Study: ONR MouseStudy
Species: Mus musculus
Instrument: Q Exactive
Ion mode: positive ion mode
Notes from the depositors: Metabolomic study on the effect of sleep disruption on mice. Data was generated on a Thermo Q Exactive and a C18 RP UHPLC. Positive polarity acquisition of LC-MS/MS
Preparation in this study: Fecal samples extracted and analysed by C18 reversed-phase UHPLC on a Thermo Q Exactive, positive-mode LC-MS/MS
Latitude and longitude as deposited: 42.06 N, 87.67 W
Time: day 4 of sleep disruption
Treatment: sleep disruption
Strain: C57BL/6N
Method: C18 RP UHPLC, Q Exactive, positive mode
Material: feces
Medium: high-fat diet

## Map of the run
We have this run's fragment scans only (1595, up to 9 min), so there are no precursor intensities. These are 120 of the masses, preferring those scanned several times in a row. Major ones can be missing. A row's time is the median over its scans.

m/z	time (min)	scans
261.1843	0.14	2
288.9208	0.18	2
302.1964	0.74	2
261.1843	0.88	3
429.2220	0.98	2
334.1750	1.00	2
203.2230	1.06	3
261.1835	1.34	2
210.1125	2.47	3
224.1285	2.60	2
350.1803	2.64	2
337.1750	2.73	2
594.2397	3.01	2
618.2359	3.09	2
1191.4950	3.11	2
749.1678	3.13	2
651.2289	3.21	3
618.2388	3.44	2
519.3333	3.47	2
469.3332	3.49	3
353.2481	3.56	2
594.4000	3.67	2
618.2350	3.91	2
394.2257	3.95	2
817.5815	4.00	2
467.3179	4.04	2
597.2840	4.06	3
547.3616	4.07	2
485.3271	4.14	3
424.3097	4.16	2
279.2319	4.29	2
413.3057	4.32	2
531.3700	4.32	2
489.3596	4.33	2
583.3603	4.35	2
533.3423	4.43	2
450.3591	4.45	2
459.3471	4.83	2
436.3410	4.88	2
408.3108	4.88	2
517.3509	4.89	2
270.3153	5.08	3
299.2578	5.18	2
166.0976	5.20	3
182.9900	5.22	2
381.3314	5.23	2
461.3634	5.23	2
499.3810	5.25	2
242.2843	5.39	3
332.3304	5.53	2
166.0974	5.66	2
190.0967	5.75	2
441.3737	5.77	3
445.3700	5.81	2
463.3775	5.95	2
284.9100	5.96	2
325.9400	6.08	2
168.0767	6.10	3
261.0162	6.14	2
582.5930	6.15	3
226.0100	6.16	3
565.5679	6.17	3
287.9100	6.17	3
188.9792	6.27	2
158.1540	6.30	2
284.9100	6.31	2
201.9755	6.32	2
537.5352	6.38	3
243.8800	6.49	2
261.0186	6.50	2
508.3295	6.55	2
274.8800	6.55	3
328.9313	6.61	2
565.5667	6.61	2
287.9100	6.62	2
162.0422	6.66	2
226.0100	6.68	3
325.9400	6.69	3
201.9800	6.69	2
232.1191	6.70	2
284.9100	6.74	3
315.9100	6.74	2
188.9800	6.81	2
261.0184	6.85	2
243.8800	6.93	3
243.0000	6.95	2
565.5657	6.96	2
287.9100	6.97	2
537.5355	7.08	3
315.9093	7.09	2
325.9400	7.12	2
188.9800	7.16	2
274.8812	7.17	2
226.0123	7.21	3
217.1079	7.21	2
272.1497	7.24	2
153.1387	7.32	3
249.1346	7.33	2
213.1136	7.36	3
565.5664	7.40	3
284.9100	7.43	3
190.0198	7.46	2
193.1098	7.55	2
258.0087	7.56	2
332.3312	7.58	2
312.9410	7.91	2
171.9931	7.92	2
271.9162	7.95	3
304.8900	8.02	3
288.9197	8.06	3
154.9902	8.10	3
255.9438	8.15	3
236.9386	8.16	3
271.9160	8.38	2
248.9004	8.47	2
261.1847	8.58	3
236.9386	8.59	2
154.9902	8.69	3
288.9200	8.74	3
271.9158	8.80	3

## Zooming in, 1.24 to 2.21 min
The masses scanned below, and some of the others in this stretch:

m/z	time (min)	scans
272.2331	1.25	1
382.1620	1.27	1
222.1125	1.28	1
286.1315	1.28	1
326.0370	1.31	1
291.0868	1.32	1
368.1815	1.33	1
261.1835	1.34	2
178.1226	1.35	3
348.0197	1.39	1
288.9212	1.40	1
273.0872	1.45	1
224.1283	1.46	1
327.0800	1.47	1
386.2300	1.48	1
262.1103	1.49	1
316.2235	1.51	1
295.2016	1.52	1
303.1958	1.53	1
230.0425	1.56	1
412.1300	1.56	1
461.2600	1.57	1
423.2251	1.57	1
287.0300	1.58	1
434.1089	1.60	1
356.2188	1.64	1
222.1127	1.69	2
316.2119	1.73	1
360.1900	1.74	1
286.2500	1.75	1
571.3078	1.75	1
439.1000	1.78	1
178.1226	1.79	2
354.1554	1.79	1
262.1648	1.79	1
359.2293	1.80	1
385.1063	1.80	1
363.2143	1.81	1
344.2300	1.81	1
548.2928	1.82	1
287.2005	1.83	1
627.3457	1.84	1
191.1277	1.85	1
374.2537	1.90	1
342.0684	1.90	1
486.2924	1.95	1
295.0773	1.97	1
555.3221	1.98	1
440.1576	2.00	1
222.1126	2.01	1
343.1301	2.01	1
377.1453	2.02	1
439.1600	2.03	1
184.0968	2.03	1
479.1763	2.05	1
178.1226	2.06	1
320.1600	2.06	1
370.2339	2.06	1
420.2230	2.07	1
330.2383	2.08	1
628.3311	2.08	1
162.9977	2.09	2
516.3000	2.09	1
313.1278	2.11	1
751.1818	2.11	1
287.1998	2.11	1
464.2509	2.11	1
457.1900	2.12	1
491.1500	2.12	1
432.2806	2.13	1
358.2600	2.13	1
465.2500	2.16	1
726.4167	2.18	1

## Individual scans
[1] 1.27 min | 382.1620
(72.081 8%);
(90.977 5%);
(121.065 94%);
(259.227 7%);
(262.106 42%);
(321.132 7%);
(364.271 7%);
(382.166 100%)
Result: C22H24NO5+; most likely C22H23NO5 as [M+H]+. No structure assigned. (p = 0.76).
Annotated peaks:
72.081: C4H10N+
121.065: C8H9O+
262.106: C14H16NO4+ (C8H8O lost)
382.166: precursor

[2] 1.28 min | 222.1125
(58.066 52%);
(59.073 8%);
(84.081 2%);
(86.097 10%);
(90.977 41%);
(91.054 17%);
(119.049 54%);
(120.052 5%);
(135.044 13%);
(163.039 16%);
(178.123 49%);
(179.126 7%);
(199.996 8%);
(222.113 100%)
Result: The ion is C12H16NO3+. (p = 1.00).
Ranked candidates for C12H16NO3 [M]+:
C[N+](C)(C)CC(=O)c1ccc(C(=O)O)cc1 (in silico), p=0.09
C[N+](C)(C)C(C(=O)O)C(=O)c1ccccc1 (in silico), p=0.07
not listed, p=0.84
Annotated peaks:
58.066: C3H8N+ (C9H8O3 lost)
84.081: C5H10N+ (C7H6O3 lost)
86.097: C5H12N+ (C7H4O3 lost)
91.054: C7H7+ (C5H9NO3 lost)
119.049: C8H7O+ (C4H9NO2 lost)
135.044: C8H7O2+ (C4H9NO lost)
163.039: C9H7O3+ (C3H9N lost)
178.123: C11H16NO+ (CO2 lost)
222.113: precursor

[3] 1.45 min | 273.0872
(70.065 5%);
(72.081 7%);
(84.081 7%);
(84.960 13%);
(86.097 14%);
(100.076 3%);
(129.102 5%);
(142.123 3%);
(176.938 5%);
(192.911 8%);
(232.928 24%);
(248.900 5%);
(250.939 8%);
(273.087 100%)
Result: By mass alone: 72.081 C4H10N+, 70.065 C4H8N+. Often a marker: 70.065 (proline immonium); isomers are possible. No formula scored well. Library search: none.

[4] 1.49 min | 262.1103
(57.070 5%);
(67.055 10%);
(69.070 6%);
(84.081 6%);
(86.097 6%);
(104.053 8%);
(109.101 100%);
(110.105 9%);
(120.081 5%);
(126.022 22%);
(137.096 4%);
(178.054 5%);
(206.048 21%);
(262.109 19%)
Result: C11H20NO4S+; most likely C11H19NO4S as [M+H]+. No structure assigned. (p = 0.70).
Annotated peaks:
57.070: C4H9+
67.055: C5H7+ (C6H13NO4S lost)
69.070: C5H9+ (C6H11NO4S lost)
84.081: C5H10N+ (C6H10O4S lost)
86.097: C5H12N+ (C6H8O4S lost)
104.053: C4H10NS+ (C7H10O4 lost)
109.101: C8H13+ (C3H7NO4S lost)
120.081: C8H10N+
126.022: C2H8NO3S+ (C9H12O lost)
137.096: C9H13O+ (C2H7NO3S lost)
178.054: C6H12NO3S+ (C5H8O lost)
206.048: C7H12NO4S+ (C4H8 lost)
262.109: precursor

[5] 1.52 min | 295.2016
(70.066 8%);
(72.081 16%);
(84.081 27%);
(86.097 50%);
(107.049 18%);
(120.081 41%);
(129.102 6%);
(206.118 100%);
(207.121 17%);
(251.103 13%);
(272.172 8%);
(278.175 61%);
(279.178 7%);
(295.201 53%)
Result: The ion is C16H27N2O3+. (p = 0.99).
Annotated peaks:
70.066: C4H8N+
72.081: C4H10N+
84.081: C5H10N+
86.097: C5H12N+
107.049: C7H7O+ (C9H20N2O2 lost)
120.081: C8H10N+ (C8H17NO3 lost)
129.102: C6H13N2O+ (C10H14O2 lost)
206.118: C12H16NO2+ (C4H11NO lost)
278.175: C16H24NO3+ (NH3 lost)
295.201: precursor

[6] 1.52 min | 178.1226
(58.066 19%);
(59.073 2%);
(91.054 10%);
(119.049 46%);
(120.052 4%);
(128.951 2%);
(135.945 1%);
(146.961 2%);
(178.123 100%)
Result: The ion is C11H16NO+. (p = 1.00). Class: Benzene and substituted derivatives.
Ranked candidates for C11H16NO [M]+:
(3-formylphenyl)methyl-trimethylazanium, C[N+](C)(C)Cc1cccc(C=O)c1, p=0.34
(2-formylphenyl)methyl-trimethylazanium, C[N+](C)(C)Cc1ccccc1C=O, p=0.27
trimethyl(phenacyl)azanium, C[N+](C)(C)CC(=O)c1ccccc1, p=0.16
(4-formylphenyl)methyl-trimethylazanium, C[N+](C)(C)Cc1ccc(C=O)cc1, p=0.04
not listed, p=0.19
Annotated peaks:
58.066: C3H8N+ (C8H8O lost)
91.054: C7H7+ (C4H9NO lost)
119.049: C8H7O+ (C3H9N lost)
178.123: precursor

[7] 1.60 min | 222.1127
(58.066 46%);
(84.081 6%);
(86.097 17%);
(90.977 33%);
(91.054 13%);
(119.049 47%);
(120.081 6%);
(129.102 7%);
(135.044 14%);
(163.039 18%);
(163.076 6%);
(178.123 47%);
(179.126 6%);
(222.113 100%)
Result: The ion is C12H16NO3+. (p = 1.00).
Ranked candidates for C12H16NO3 [M]+:
C[N+](C)(C)CC(=O)c1ccc(C(=O)O)cc1 (in silico), p=0.09
C[N+](C)(C)C(C(=O)O)C(=O)c1ccccc1 (in silico), p=0.07
not listed, p=0.84
Annotated peaks:
58.066: C3H8N+ (C9H8O3 lost)
84.081: C5H10N+ (C7H6O3 lost)
86.097: C5H12N+ (C7H4O3 lost)
91.054: C7H7+ (C5H9NO3 lost)
119.049: C8H7O+ (C4H9NO2 lost)
120.081: C8H10N+ (C4H6O3 lost)
135.044: C8H7O2+ (C4H9NO lost)
163.039: C9H7O3+ (C3H9N lost)
163.076: C10H11O2+ (C2H5NO lost)
178.123: C11H16NO+ (CO2 lost)
222.113: precursor

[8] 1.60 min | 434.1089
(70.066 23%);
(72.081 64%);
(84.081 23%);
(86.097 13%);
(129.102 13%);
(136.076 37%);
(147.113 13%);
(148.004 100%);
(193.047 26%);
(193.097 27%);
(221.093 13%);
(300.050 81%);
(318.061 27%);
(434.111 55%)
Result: By mass alone: 86.097 C5H12N+, 84.081 C5H10N+, 72.081 C4H10N+, 70.066 C4H8N+. Often a marker: 84.081 (lysine or pipecolate immonium), 70.066 (proline immonium); isomers are possible. No formula scored well. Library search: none.

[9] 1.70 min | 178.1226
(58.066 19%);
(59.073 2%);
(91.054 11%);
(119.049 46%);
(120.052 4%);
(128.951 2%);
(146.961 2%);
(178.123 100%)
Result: The ion is C11H16NO+. (p = 1.00). Class: Benzene and substituted derivatives.
Ranked candidates for C11H16NO [M]+:
(3-formylphenyl)methyl-trimethylazanium, C[N+](C)(C)Cc1cccc(C=O)c1, p=0.34
(2-formylphenyl)methyl-trimethylazanium, C[N+](C)(C)Cc1ccccc1C=O, p=0.27
trimethyl(phenacyl)azanium, C[N+](C)(C)CC(=O)c1ccccc1, p=0.16
(4-formylphenyl)methyl-trimethylazanium, C[N+](C)(C)Cc1ccc(C=O)cc1, p=0.04
not listed, p=0.19
Annotated peaks:
58.066: C3H8N+ (C8H8O lost)
91.054: C7H7+ (C4H9NO lost)
119.049: C8H7O+ (C3H9N lost)
178.123: precursor

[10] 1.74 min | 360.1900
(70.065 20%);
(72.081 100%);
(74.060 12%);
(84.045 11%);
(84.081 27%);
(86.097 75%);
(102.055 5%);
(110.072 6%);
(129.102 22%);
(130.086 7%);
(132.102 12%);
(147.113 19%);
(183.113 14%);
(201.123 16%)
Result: By mass alone: 102.055 C4H8NO2+, 86.097 C5H12N+, 84.081 C5H10N+, 84.045 C4H6NO+, 74.060 C3H8NO+, 72.081 C4H10N+, 70.065 C4H8N+. Often a marker: 86.097 (leucine or isoleucine immonium), 84.081 (lysine or pipecolate immonium), 70.065 (proline immonium); isomers are possible. Candidate ion formulas, none certain: C19H26N3O4+ 0.10. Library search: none.

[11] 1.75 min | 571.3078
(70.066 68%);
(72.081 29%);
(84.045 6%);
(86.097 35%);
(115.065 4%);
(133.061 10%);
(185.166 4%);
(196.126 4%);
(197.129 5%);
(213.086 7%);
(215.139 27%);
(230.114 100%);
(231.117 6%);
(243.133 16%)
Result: By mass alone: 86.097 C5H12N+, 84.045 C4H6NO+, 72.081 C4H10N+, 70.066 C4H8N+. Often a marker: 86.097 (leucine or isoleucine immonium), 70.066 (proline immonium); isomers are possible. No formula scored well. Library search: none.

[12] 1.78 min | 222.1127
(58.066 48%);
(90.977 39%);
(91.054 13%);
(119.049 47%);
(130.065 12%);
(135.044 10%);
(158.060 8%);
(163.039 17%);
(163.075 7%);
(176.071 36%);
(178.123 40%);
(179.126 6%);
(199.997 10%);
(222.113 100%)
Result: The ion is C12H16NO3+. (p = 1.00).
Ranked candidates for C12H16NO3 [M]+:
C[N+](C)(C)CC(=O)c1ccc(C(=O)O)cc1 (in silico), p=0.09
C[N+](C)(C)C(C(=O)O)C(=O)c1ccccc1 (in silico), p=0.07
not listed, p=0.84
Annotated peaks:
58.066: C3H8N+ (C9H8O3 lost)
91.054: C7H7+ (C5H9NO3 lost)
119.049: C8H7O+ (C4H9NO2 lost)
130.065: C9H8N+ (C3H8O3 lost)
135.044: C8H7O2+ (C4H9NO lost)
158.060: C10H8NO+
163.039: C9H7O3+ (C3H9N lost)
163.075: C10H11O2+ (C2H5NO lost)
176.071: C10H10NO2+ (C2H6O lost)
178.123: C11H16NO+ (CO2 lost)
222.113: precursor

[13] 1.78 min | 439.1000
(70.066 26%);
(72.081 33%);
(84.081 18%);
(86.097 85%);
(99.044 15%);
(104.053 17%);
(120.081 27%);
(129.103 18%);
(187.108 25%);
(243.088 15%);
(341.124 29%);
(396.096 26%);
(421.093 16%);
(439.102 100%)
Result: C17H20N4O8P+; most likely C17H19N4O8P as [M+H]+. No structure assigned. (p = 0.90).
Ranked candidates for C17H19N4O8P [M+H]+:
Cc1cc2nc3c(O)nc(=O)nc-3n(CC(O)C(O)C3COP(=O)(O)O3)c2cc1C, p=0.14
Cc1cc2nc3c(=O)[nH]c(=O)nc-3n(CC(O)C3OP(=O)(O)OCC3O)c2cc1C (in silico), p=0.03
not listed, p=0.83
Annotated peaks:
70.066: C4H8N+
72.081: C4H10N+
84.081: C5H10N+
86.097: C5H12N+
99.044: C5H7O2+
120.081: C8H10N+
129.103: C6H13N2O+
187.108: C8H15N2O3+
341.124: C17H17N4O4+ (H3PO4 lost)
396.096: C16H19N3O7P+ (HNCO lost)
421.093: C17H18N4O7P+ (H2O lost)
439.102: precursor

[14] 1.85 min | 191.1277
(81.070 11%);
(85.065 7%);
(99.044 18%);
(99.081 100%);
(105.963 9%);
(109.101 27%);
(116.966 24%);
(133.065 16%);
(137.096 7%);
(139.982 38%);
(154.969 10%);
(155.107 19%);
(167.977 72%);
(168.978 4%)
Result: C9H19O4+; most likely C9H18O4 as [M+H]+. No structure assigned. (p = 0.92).
Annotated peaks:
81.070: C6H9+
85.065: C5H9O+ (C4H10O3 lost)
99.044: C5H7O2+
99.081: C6H11O+ (C3H8O3 lost)
109.101: C8H13+
137.096: C9H13O+ (3 H2O lost)
155.107: C9H15O2+ (2 H2O lost)

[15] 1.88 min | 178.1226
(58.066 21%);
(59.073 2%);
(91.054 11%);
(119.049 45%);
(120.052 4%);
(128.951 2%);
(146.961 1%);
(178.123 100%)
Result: The ion is C11H16NO+. (p = 1.00).
Ranked candidates for C11H16NO [M]+:
(3-formylphenyl)methyl-trimethylazanium, C[N+](C)(C)Cc1cccc(C=O)c1, p=0.34
(2-formylphenyl)methyl-trimethylazanium, C[N+](C)(C)Cc1ccccc1C=O, p=0.27
trimethyl(phenacyl)azanium, C[N+](C)(C)CC(=O)c1ccccc1, p=0.16
(4-formylphenyl)methyl-trimethylazanium, C[N+](C)(C)Cc1ccc(C=O)cc1, p=0.04
not listed, p=0.19
Annotated peaks:
58.066: C3H8N+ (C8H8O lost)
91.054: C7H7+ (C4H9NO lost)
119.049: C8H7O+ (C3H9N lost)
178.123: precursor

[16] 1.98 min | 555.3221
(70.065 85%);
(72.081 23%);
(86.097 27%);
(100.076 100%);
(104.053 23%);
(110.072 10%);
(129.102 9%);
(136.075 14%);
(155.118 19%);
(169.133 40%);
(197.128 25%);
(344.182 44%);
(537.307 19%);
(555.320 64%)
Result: Ion formula probably C30H43N4O6+. A better scan would help confirm this. (p = 0.60).
Annotated peaks:
70.065: C4H8N+
72.081: C4H10N+
86.097: C5H12N+
100.076: C5H10NO+
110.072: C5H8N3+
129.102: C6H13N2O+
136.075: C8H10NO+
155.118: C8H15N2O+
169.133: C9H17N2O+
197.128: C10H17N2O2+
344.182: C15H26N3O6+
537.307: C30H41N4O5+ (H2O lost)
555.320: precursor

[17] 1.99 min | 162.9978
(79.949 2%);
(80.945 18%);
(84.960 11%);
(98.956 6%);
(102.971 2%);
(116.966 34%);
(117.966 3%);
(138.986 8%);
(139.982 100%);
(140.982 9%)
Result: Likely inorganic or metal-containing ion. (p = 0.80)

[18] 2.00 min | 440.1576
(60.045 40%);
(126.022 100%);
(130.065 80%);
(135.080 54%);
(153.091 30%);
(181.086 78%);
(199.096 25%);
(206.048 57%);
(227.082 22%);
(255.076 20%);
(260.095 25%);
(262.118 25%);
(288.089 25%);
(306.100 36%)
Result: Losses from the precursor: C6H12O6 to 260.095. By mass alone: 130.065 C9H8N+, 60.045 C2H6NO+. Often a marker: 130.065 (indole methylene); isomers are possible. Candidate ion formulas, none certain: C17H30NO10S+ 0.13. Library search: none.

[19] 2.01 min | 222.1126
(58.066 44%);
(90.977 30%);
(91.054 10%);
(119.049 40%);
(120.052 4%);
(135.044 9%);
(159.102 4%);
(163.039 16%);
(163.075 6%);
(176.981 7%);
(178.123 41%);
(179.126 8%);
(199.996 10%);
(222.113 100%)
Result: The ion is C12H16NO3+. (p = 1.00).
Ranked candidates for C12H16NO3 [M]+:
C[N+](C)(C)CC(=O)c1ccc(C(=O)O)cc1 (in silico), p=0.09
C[N+](C)(C)C(C(=O)O)C(=O)c1ccccc1 (in silico), p=0.07
not listed, p=0.84
Annotated peaks:
58.066: C3H8N+ (C9H8O3 lost)
91.054: C7H7+ (C5H9NO3 lost)
119.049: C8H7O+ (C4H9NO2 lost)
135.044: C8H7O2+ (C4H9NO lost)
163.039: C9H7O3+ (C3H9N lost)
163.075: C10H11O2+ (C2H5NO lost)
178.123: C11H16NO+ (CO2 lost)
222.113: precursor

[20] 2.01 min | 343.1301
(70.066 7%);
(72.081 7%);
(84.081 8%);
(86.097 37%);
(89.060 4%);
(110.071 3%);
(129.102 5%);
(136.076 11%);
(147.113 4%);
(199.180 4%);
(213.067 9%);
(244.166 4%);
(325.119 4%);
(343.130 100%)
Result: Losses from the precursor: H2O to 325.119. By mass alone: 89.060 C4H9O2+, 86.097 C5H12N+, 84.081 C5H10N+, 72.081 C4H10N+, 70.066 C4H8N+. Often a marker: 86.097 (leucine or isoleucine immonium), 84.081 (lysine or pipecolate immonium), 70.066 (proline immonium); isomers are possible. Candidate ion formulas, none certain: C18H19N2O5+ 0.32; C13H24N2NaO5S+ 0.13. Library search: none.

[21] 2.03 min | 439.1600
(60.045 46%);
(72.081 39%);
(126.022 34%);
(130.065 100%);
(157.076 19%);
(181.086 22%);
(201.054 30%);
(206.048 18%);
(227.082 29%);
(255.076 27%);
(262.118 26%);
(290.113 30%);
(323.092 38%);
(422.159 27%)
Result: By mass alone: 130.065 C9H8N+, 72.081 C4H10N+, 60.045 C2H6NO+. Often a marker: 130.065 (indole methylene); isomers are possible. Candidate ion formulas, none certain: C22H23N4O6+ 0.08. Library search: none.

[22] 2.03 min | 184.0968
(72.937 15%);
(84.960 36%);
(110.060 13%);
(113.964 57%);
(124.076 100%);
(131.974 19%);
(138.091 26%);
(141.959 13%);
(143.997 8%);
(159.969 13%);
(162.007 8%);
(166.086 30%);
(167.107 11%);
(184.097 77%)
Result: C9H14NO3+; most likely C9H13NO3 as [M+H]+. No structure assigned. A better scan would help confirm this. (p = 0.85).
Ranked candidates for C9H13NO3 [M+H]+:
CC1(C)OC(=O)C2C(=O)NCCC21, p=0.06
O=C(O)CC12CCCN1C(=O)CC2 (in silico), p=0.04
not listed, p=0.90
Annotated peaks:
110.060: C6H8NO+ (C3H6O2 lost)
124.076: C7H10NO+ (C2H4O2 lost)
138.091: C8H12NO+ (CH2O2 lost)
166.086: C9H12NO2+ (H2O lost)
184.097: precursor

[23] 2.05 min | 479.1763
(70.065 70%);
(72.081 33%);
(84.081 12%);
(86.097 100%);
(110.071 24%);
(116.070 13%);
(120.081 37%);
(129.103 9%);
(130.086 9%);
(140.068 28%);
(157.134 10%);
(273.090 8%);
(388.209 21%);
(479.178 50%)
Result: By mass alone: 120.081 C8H10N+, 116.070 C5H10NO2+, 86.097 C5H12N+, 84.081 C5H10N+, 72.081 C4H10N+, 70.065 C4H8N+. Often a marker: 120.081 (phenylalanine immonium), 86.097 (leucine or isoleucine immonium), 70.065 (proline immonium); isomers are possible. No formula scored well. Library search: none.

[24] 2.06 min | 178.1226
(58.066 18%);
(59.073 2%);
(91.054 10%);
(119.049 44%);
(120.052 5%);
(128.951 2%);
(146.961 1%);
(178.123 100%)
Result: The ion is C11H16NO+. (p = 1.00).
Ranked candidates for C11H16NO [M]+:
(3-formylphenyl)methyl-trimethylazanium, C[N+](C)(C)Cc1cccc(C=O)c1, p=0.18
(2-formylphenyl)methyl-trimethylazanium, C[N+](C)(C)Cc1ccccc1C=O, p=0.18
trimethyl(phenacyl)azanium, C[N+](C)(C)CC(=O)c1ccccc1, p=0.16
(4-formylphenyl)methyl-trimethylazanium, C[N+](C)(C)Cc1ccc(C=O)cc1, p=0.04
not listed, p=0.44
Annotated peaks:
58.066: C3H8N+ (C8H8O lost)
91.054: C7H7+ (C4H9NO lost)
119.049: C8H7O+ (C3H9N lost)
178.123: precursor

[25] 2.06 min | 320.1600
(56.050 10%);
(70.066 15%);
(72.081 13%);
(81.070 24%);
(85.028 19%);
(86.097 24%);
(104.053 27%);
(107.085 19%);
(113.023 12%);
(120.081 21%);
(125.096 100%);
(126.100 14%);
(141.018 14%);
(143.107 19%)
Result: Ion formula probably C16H22N3O4+. Another ion of the same compound would help confirm this. (p = 0.67).
Annotated peaks:
56.050: C3H6N+
70.066: C4H8N+
72.081: C4H10N+
81.070: C6H9+
85.028: C4H5O2+
86.097: C5H12N+
107.085: C8H11+
113.023: C5H5O3+
120.081: C8H10N+
125.096: C8H13O+ (C8H9N3O3 lost)
141.018: C6H5O4+ (C10H17N3 lost)
143.107: C8H15O2+ (C8H7N3O2 lost)

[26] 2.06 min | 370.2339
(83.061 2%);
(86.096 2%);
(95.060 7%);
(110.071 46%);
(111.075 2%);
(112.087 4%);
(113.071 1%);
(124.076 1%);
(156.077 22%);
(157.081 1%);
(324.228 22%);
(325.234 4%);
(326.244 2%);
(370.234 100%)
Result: Ion formula probably C18H32N3O5+. (p = 0.84). Class: Carboxylic acids and derivatives.
Annotated peaks:
83.061: C4H7N2+
86.096: C5H12N+
95.060: C5H7N2+
110.071: C5H8N3+
112.087: C5H10N3+
156.077: C6H10N3O2+
324.228: C17H30N3O3+ (CH2O2 lost)
326.244: C17H32N3O3+ (CO2 lost)
370.234: precursor

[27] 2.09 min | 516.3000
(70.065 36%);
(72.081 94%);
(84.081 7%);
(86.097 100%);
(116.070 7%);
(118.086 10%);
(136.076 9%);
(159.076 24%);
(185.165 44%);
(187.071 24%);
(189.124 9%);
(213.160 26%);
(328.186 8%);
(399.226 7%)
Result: C23H42N5O8+; most likely C23H41N5O8 as [M+H]+. No structure assigned. (p = 0.98).
Annotated peaks:
70.065: C4H8N+
72.081: C4H10N+
84.081: C5H10N+
86.097: C5H12N+
116.070: C5H10NO2+
118.086: C5H12NO2+
136.076: C8H10NO+
159.076: C6H11N2O3+
185.165: C10H21N2O+
187.071: C7H11N2O4+
189.124: C8H17N2O3+
213.160: C11H21N2O2+
328.186: C15H26N3O5+ (C8H16N2O3 lost)

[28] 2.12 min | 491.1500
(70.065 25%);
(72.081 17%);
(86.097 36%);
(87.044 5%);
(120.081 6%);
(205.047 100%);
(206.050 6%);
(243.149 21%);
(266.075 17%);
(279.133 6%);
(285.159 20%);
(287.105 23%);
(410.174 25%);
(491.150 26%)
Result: By mass alone: 120.081 C8H10N+, 87.044 C4H7O2+, 86.097 C5H12N+, 72.081 C4H10N+, 70.065 C4H8N+. Often a marker: 86.097 (leucine or isoleucine immonium), 70.065 (proline immonium); isomers are possible. No formula scored well. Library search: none.

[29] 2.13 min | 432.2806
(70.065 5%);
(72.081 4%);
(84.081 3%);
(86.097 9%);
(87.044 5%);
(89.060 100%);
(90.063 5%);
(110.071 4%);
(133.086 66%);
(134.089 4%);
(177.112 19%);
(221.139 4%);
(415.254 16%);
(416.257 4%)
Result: [M+NH4]+ of C18H38O10, probably Nonaethylene glycol, OCCOCCOCCOCCOCCOCCOCCOCCOCCO. (p = 0.86). Class: Organooxygen compounds.
Ranked candidates for C18H38O10 [M+NH4]+:
Nonaethylene glycol, OCCOCCOCCOCCOCCOCCOCCOCCOCCO, p=0.86
not listed, p=0.14
Annotated peaks:
87.044: C4H7O2+
89.060: C4H9O2+
133.086: C6H13O3+
177.112: C8H17O4+
415.254: C18H39O10+ (NH3 lost)

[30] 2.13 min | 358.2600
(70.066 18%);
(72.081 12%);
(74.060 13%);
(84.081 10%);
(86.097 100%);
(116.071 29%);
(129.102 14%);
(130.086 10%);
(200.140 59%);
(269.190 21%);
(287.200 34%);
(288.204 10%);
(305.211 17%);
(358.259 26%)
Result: Ion formula probably C19H36NO5+. A better scan would help confirm this. (p = 0.74).
Annotated peaks:
70.066: C4H8N+
72.081: C4H10N+
74.060: C3H8NO+
84.081: C5H10N+
86.097: C5H12N+
116.071: C5H10NO2+
130.086: C6H12NO2+
269.190: C19H25O+
287.200: C19H27O2+
305.211: C19H29O3+ (2 H2O + NH3 lost)
358.259: precursor

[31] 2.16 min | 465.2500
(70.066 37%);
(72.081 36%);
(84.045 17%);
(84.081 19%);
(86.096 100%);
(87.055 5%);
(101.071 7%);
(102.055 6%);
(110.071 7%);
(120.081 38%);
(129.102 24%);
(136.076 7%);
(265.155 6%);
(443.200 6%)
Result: Ion formula probably C22H34N5O6+. The selected precursor is its M+1 isotope peak. (p = 0.66)

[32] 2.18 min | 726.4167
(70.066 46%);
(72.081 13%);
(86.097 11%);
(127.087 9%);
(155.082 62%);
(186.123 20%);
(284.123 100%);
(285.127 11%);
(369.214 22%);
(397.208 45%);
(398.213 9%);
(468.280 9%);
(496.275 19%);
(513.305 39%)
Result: By mass alone: 86.097 C5H12N+, 72.081 C4H10N+, 70.066 C4H8N+. Often a marker: 70.066 (proline immonium); isomers are possible. No formula scored well. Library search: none.

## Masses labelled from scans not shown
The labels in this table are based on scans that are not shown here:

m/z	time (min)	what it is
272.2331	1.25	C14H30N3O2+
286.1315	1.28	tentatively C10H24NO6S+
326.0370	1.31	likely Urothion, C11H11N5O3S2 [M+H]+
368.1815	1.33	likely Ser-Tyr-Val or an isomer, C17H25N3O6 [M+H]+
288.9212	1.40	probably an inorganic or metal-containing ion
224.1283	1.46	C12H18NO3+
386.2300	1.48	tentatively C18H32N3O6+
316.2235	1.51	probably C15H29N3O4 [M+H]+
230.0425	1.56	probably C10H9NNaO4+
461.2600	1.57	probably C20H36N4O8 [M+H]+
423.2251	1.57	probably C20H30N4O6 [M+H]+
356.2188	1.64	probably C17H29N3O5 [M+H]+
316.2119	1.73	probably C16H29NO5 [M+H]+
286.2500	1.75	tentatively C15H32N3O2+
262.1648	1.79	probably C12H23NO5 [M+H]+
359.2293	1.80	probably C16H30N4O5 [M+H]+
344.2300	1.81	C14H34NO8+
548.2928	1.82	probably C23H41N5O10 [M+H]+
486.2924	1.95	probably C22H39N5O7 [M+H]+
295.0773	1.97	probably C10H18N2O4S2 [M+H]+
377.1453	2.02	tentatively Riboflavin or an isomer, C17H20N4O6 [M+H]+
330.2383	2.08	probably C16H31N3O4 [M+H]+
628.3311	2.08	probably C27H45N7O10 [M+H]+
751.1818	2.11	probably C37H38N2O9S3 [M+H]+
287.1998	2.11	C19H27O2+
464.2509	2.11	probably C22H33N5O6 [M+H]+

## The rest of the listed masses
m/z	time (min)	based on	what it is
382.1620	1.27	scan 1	probably C22H23NO5 [M+H]+
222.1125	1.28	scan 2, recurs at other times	C12H16NO3+ (perhaps background, or a peak's tail)
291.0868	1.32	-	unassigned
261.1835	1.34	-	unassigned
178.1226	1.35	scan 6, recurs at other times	C11H16NO+ (perhaps background, or a peak's tail)
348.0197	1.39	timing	probably [M+Na]+ of the molecule that gives 326.0370 (likely Urothion)
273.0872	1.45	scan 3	unassigned
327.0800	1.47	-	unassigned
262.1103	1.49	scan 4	probably C11H19NO4S [M+H]+
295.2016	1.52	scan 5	C16H27N2O3+
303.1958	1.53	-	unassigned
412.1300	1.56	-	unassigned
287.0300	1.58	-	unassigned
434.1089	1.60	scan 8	unassigned
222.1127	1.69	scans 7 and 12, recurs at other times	C12H16NO3+ (perhaps background, or a peak's tail)
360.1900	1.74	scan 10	unassigned
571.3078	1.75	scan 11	unassigned
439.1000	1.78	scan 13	probably C17H19N4O8P [M+H]+
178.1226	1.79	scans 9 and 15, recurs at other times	C11H16NO+ (perhaps background, or a peak's tail)
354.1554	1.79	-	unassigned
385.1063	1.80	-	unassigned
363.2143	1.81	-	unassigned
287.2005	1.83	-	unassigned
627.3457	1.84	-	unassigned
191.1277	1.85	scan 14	probably C9H18O4 [M+H]+
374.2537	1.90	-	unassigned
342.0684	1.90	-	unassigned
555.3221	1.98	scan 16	tentatively C30H43N4O6+
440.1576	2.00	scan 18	unassigned
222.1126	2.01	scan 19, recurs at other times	C12H16NO3+ (perhaps background, or a peak's tail)
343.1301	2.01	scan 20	unassigned
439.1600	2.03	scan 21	unassigned
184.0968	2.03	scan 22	probably C9H13NO3 [M+H]+
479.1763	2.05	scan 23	unassigned
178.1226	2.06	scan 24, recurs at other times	C11H16NO+ (perhaps background, or a peak's tail)
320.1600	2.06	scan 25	tentatively C16H22N3O4+
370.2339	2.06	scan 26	tentatively C18H32N3O5+
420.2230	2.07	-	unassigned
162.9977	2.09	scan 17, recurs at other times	probably an inorganic or metal-containing ion (perhaps background, or a peak's tail)
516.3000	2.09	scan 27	probably C23H41N5O8 [M+H]+
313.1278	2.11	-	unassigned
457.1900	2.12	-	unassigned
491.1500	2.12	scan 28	unassigned
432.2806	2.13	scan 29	likely Nonaethylene glycol, C18H38O10 [M+NH4]+, usually a lab contaminant
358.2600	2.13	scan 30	tentatively C19H36NO5+
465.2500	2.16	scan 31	perhaps an isotope peak of C22H34N5O6+
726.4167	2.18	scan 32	unassigned

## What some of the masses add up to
- At 1.31 min, 2 masses probably come from one molecule, likely Urothion (C11H11N5O3S2): 326.0370 [M+H]+ and 348.0197 [M+Na]+.